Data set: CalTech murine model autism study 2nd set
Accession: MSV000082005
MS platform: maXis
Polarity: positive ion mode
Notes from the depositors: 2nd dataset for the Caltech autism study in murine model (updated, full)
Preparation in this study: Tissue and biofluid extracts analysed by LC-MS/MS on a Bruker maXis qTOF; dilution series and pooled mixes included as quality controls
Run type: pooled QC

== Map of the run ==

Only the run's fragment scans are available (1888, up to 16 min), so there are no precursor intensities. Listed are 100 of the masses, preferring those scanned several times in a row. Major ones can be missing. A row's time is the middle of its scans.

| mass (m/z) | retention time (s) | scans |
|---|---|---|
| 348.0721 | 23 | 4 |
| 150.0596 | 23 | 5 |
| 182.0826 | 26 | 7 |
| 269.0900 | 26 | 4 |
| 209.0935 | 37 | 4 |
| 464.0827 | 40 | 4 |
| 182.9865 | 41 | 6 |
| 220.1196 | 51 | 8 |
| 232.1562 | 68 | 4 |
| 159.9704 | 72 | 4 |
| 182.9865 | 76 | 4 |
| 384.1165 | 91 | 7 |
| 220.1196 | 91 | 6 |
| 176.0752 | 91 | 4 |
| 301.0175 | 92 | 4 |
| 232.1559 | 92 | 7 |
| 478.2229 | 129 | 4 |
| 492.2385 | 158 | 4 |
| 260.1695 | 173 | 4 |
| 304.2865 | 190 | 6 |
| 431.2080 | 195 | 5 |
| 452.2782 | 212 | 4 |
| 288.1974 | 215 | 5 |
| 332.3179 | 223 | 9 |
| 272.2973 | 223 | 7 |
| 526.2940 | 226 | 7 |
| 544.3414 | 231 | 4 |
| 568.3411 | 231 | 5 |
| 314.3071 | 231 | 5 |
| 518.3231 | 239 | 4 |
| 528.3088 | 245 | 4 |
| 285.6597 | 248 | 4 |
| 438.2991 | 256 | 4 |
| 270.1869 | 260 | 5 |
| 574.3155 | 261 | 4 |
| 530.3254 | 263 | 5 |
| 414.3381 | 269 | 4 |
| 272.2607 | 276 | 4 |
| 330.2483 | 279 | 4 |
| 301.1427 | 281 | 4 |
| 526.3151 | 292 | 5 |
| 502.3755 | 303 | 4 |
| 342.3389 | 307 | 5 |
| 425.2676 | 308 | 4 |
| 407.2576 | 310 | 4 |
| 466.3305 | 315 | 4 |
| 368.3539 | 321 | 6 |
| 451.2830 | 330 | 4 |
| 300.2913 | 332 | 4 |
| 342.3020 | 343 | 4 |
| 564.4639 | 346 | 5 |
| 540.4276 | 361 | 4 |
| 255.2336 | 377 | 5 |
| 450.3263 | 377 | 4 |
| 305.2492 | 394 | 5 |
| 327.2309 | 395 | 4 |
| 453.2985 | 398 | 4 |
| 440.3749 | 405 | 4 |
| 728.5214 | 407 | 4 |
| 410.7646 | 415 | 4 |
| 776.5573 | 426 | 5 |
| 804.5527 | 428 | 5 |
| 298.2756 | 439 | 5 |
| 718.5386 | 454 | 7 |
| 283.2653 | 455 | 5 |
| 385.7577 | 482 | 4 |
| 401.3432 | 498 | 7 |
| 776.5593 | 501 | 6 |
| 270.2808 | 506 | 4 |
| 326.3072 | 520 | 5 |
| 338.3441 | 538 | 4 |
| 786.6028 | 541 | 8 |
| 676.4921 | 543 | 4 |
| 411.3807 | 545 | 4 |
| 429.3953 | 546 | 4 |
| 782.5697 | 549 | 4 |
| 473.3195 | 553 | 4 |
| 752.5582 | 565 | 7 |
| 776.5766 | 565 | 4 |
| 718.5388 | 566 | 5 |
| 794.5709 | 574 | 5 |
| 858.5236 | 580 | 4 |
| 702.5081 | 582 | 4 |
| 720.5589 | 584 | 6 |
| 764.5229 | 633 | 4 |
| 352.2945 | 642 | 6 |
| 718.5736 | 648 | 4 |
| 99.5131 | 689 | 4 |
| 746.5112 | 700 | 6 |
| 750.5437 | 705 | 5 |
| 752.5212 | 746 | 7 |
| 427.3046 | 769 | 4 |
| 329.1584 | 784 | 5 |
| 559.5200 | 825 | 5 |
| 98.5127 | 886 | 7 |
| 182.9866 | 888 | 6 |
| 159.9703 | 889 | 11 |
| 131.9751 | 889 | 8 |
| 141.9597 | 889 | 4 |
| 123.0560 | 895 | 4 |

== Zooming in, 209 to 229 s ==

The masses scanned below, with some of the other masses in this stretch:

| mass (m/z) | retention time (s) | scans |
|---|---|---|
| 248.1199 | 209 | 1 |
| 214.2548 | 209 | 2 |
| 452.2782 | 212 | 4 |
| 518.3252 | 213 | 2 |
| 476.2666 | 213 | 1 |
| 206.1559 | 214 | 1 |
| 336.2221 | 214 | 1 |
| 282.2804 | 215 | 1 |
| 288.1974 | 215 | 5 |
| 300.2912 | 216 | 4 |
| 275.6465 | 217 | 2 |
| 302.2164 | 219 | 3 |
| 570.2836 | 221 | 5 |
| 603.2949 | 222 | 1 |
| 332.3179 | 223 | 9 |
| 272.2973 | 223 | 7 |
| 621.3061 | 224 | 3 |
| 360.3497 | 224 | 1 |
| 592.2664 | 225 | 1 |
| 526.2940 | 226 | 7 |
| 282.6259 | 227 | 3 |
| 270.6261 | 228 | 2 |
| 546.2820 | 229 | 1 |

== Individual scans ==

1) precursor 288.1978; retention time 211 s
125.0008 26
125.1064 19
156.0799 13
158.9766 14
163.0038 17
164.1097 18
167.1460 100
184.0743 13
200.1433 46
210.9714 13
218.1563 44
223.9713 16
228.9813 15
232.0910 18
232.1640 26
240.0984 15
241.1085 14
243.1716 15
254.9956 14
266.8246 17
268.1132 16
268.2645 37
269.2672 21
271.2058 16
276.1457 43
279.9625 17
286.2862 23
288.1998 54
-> Tentative composition C18H26NO2+. A better scan would help confirm this. Some main peaks are unassigned, so the spectrum may be mixed.

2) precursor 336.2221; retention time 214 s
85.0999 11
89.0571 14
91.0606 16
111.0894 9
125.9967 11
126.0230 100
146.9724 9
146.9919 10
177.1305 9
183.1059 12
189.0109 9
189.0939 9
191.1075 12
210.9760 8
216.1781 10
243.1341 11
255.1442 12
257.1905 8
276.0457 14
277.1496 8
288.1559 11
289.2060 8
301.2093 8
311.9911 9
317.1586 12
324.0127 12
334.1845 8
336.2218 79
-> Assigned product ions: 277.1496 C13H25O4S+, 255.1442 C14H23O2S+, 189.0939 C9H17O2S+, 177.1305 C9H21OS+, 126.0230 C2H8NO3S+, 85.0999 C6H13+. Tentative composition C16H34NO4S+.

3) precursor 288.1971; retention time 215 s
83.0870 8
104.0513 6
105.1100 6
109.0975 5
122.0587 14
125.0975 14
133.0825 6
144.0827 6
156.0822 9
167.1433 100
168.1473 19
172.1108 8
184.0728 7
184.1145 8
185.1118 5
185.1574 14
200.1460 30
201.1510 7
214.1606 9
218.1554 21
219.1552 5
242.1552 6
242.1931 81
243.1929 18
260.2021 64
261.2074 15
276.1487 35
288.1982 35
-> Assigned product ions: 260.2021 C17H26NO+, 242.1931 C17H24N+, 218.1554 C14H20NO+, 200.1460 C14H18N+, 167.1433 C11H19O+, 125.0975 C8H13O+. The ion is C18H26NO2+.

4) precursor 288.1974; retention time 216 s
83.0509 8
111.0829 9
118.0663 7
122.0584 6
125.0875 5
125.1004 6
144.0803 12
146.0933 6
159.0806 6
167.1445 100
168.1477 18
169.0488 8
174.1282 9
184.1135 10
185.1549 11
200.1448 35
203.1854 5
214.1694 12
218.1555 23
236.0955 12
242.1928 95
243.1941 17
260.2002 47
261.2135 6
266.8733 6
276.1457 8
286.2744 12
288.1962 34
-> Losses from the precursor: CH2O2 to 242.1928. Tentative composition C18H26NO2+.

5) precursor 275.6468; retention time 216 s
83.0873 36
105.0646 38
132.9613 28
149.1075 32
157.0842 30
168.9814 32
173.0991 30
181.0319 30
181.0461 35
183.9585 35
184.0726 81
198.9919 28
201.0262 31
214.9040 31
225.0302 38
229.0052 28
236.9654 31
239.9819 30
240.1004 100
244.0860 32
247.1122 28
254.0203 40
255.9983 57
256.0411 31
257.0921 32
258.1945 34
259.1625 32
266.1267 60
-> No confident formula. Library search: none.

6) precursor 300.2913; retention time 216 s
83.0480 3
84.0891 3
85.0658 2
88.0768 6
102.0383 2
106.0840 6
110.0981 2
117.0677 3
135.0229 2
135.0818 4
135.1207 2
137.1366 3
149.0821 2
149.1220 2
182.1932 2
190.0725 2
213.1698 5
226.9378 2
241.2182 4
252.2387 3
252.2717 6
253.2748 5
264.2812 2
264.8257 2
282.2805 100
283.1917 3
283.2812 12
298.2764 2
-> Losses from the precursor: H2O to 282.2805. Likely formula C18H37NO2 ([M+H]+, ion C18H38NO2+).

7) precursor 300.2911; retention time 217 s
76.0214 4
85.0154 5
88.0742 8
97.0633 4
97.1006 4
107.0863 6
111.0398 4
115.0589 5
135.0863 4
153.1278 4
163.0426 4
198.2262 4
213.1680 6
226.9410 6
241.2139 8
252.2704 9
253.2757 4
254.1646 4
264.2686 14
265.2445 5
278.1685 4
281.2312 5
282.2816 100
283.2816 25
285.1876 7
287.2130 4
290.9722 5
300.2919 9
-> Losses from the precursor: H2O to 282.2816, 2 H2O to 264.2686. Fragments: 282.2816 C18H36NO+, 264.2686 C18H34N+, 252.2704 C17H34N+, 153.1278 C10H17O+, 107.0863 C8H11+, 97.1006 C7H13+. Likely formula C18H37NO2 ([M+H]+, ion C18H38NO2+).

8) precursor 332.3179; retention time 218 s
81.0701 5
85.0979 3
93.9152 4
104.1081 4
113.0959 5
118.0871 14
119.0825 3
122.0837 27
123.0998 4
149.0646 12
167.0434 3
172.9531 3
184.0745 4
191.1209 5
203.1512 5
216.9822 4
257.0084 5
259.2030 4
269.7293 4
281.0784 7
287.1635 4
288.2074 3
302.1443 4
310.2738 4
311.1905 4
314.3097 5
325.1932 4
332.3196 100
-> Losses from the precursor: H2O to 314.3097. Tentative composition C19H42NO3+. A better scan would help confirm this.

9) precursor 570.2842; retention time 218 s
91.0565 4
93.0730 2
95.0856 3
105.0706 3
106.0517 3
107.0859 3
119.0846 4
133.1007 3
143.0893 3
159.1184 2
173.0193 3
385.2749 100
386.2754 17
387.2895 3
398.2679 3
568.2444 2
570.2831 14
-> Assigned ions: 133.1007 C10H13+, 119.0846 C9H11+, 105.0706 C8H9+, 91.0565 C7H7+. Level 3: C28H44NO9P | [M+H]+ | LPS 22:6 or isomer. (lysophosphatidylserine)

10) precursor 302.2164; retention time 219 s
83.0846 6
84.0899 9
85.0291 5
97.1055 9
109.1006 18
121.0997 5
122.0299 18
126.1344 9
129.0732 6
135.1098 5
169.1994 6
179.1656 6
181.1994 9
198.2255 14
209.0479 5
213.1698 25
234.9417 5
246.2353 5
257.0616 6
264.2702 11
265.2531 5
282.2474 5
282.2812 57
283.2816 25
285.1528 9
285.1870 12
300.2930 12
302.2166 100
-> Tentative composition C16H32NO2S+. A better scan would help confirm this.

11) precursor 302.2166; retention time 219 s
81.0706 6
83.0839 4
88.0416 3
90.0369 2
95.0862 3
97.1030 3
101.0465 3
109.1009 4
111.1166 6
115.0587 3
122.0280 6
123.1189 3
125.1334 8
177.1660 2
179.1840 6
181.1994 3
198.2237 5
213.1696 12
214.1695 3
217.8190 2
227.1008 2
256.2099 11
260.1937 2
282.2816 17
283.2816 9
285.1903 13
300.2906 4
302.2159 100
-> Losses from the precursor: NH3 to 285.1903, CH2O2 to 256.2099. Likely formula C16H31NO2S ([M+H]+, ion C16H32NO2S+). Likely class: Carboxylic acids and derivatives. A better scan would help confirm this.
Structure candidates for C16H31NO2S [M+H]+, most likely first:
- 39% 2-dodecyl-1,3-thiazolidine-4-carboxylic acid, CCCCCCCCCCCCC1NC(C(=O)O)CS1
- 61% other

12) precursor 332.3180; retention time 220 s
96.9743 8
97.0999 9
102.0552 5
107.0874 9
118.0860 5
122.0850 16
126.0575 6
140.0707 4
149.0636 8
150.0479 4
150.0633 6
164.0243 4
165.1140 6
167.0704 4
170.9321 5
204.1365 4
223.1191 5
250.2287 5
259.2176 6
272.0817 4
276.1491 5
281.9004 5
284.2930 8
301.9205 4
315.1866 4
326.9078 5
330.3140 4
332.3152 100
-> Tentative composition C19H42NO3+. A better scan would help confirm this.

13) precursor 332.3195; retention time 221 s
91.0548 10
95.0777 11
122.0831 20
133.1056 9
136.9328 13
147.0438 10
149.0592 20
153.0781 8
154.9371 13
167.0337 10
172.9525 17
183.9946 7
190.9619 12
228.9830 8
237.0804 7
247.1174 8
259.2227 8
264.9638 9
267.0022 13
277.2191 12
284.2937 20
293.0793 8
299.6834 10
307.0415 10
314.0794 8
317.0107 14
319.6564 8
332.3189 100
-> Tentative composition C19H42NO3+. A better scan would help confirm this.

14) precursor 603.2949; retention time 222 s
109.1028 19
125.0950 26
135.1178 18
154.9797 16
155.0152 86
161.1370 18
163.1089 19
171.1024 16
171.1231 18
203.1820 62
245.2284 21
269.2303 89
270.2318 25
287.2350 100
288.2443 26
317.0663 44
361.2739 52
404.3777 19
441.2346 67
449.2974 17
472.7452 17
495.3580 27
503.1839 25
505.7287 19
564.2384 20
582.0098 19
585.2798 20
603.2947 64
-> Assigned product ions: 361.2739 C23H37O3+, 269.2303 C20H29+, 203.1820 C15H23+. Tentative composition C29H48O11P+.

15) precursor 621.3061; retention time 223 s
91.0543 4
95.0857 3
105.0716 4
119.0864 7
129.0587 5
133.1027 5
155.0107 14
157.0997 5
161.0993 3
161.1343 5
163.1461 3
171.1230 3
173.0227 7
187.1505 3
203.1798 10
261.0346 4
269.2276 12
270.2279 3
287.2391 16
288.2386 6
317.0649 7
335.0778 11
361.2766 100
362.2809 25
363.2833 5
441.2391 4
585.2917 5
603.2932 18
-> Losses from the precursor: H2O to 603.2932. Fragments: 603.2932 C29H48O11P+, 361.2766 C23H37O3+, 287.2391 C20H31O+, 155.0107 C3H8O5P+. Likely the lipid LPI 20:4 (C29H49O12P, [M+H]+).

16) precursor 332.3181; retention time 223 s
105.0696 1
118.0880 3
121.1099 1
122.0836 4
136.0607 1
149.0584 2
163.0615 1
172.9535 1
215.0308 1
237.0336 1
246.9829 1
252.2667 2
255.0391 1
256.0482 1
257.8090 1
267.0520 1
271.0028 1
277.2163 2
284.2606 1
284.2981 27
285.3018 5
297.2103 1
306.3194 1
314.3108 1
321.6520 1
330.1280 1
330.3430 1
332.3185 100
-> Peaks explained: 284.2981 C18H38NO+, 122.0836 C4H12NO3+, 118.0880 C5H12NO2+. Likely formula C19H41NO3 ([M+H]+, ion C19H42NO3+).
Structure candidates for C19H41NO3 [M+H]+, most likely first:
- 20% CCCCCCCCCCCCCCC[N+]([O-])(CCO)CCO (in silico)
- 80% other

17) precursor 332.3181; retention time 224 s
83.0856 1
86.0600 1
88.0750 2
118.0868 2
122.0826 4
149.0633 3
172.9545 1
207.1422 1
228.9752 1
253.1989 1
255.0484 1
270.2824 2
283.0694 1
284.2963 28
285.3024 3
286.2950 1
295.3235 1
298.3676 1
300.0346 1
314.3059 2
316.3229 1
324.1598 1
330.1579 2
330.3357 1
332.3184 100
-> Fragments: 284.2963 C18H38NO+, 270.2824 C17H36NO+, 122.0826 C4H12NO3+. Likely formula C19H41NO3 ([M+H]+, ion C19H42NO3+).
Structure candidates for C19H41NO3 [M+H]+, most likely first:
- 20% CCCCCCCCCCCCCCC[N+]([O-])(CCO)CCO (in silico)
- 80% other

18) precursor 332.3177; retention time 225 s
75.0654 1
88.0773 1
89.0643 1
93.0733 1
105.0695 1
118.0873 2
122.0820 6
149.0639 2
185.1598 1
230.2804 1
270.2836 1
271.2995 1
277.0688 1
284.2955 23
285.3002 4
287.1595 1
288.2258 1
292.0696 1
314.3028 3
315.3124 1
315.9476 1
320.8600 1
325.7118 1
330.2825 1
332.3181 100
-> Assigned product ions: 284.2955 C18H38NO+, 122.0820 C4H12NO3+. Likely formula C19H41NO3 ([M+H]+, ion C19H42NO3+).
Structure candidates for C19H41NO3 [M+H]+, most likely first:
- 20% CCCCCCCCCCCCCCC[N+]([O-])(CCO)CCO (in silico)
- 80% other

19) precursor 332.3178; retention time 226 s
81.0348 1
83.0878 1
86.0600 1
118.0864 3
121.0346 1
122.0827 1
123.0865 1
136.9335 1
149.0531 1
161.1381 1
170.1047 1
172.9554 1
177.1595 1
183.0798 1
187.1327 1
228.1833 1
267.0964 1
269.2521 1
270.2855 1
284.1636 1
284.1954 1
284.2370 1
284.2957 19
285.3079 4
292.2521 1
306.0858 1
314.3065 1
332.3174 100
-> Assigned ions: 314.3065 C19H40NO2+, 284.2957 C18H38NO+, 118.0864 C5H12NO2+. Tentative composition C19H42NO3+.

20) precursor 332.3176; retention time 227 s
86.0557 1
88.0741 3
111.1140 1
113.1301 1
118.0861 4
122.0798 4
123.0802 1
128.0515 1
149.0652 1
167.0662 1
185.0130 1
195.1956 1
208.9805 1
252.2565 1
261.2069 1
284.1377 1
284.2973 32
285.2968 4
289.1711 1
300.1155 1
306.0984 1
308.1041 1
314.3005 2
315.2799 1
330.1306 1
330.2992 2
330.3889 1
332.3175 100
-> The ion is C19H42NO3+. A better scan would help confirm this.

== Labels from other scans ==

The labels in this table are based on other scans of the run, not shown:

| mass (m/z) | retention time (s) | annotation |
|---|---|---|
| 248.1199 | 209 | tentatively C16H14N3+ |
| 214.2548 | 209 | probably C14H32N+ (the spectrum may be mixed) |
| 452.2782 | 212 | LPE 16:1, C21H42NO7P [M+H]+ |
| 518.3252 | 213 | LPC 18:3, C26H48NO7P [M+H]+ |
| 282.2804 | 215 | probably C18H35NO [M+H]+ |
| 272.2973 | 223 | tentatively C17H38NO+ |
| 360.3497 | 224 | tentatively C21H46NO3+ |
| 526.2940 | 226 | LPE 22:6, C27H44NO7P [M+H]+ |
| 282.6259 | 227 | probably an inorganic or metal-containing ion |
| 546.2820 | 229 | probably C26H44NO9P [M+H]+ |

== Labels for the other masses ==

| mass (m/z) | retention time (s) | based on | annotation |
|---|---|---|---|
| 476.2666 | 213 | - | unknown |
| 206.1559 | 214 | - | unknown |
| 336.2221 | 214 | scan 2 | tentatively C16H34NO4S+ |
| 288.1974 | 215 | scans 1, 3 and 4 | tentatively C18H26NO2+ (the spectrum may be mixed) |
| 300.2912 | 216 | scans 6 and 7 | probably C18H37NO2 [M+H]+ |
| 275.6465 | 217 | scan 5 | unknown |
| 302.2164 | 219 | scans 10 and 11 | probably C16H31NO2S [M+H]+ |
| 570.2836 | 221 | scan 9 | tentatively LPS 22:6 or an isomer, C28H44NO9P [M+H]+ |
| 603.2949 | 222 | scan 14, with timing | probably [M+H-H2O]+ of the molecule that gives 621.3061 (likely LPI 20:4) |
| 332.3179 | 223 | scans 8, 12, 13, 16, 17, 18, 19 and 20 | probably C19H41NO3 [M+H]+ |
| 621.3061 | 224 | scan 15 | likely LPI 20:4, C29H49O12P [M+H]+ |
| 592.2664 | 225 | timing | probably [M+Na]+ of the molecule that gives 570.2836 (tentatively LPS 22:6 or an isomer) |
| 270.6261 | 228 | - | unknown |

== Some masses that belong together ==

- At 221 s, 2 masses probably come from one molecule, tentatively LPS 22:6 or an isomer (C28H44NO9P): 570.2836 [M+H]+ and 592.2664 [M+Na]+.
- At 224 s, 2 masses probably come from one molecule, likely LPI 20:4 (C29H49O12P): 621.3061 [M+H]+ and 603.2949 [M+H-H2O]+.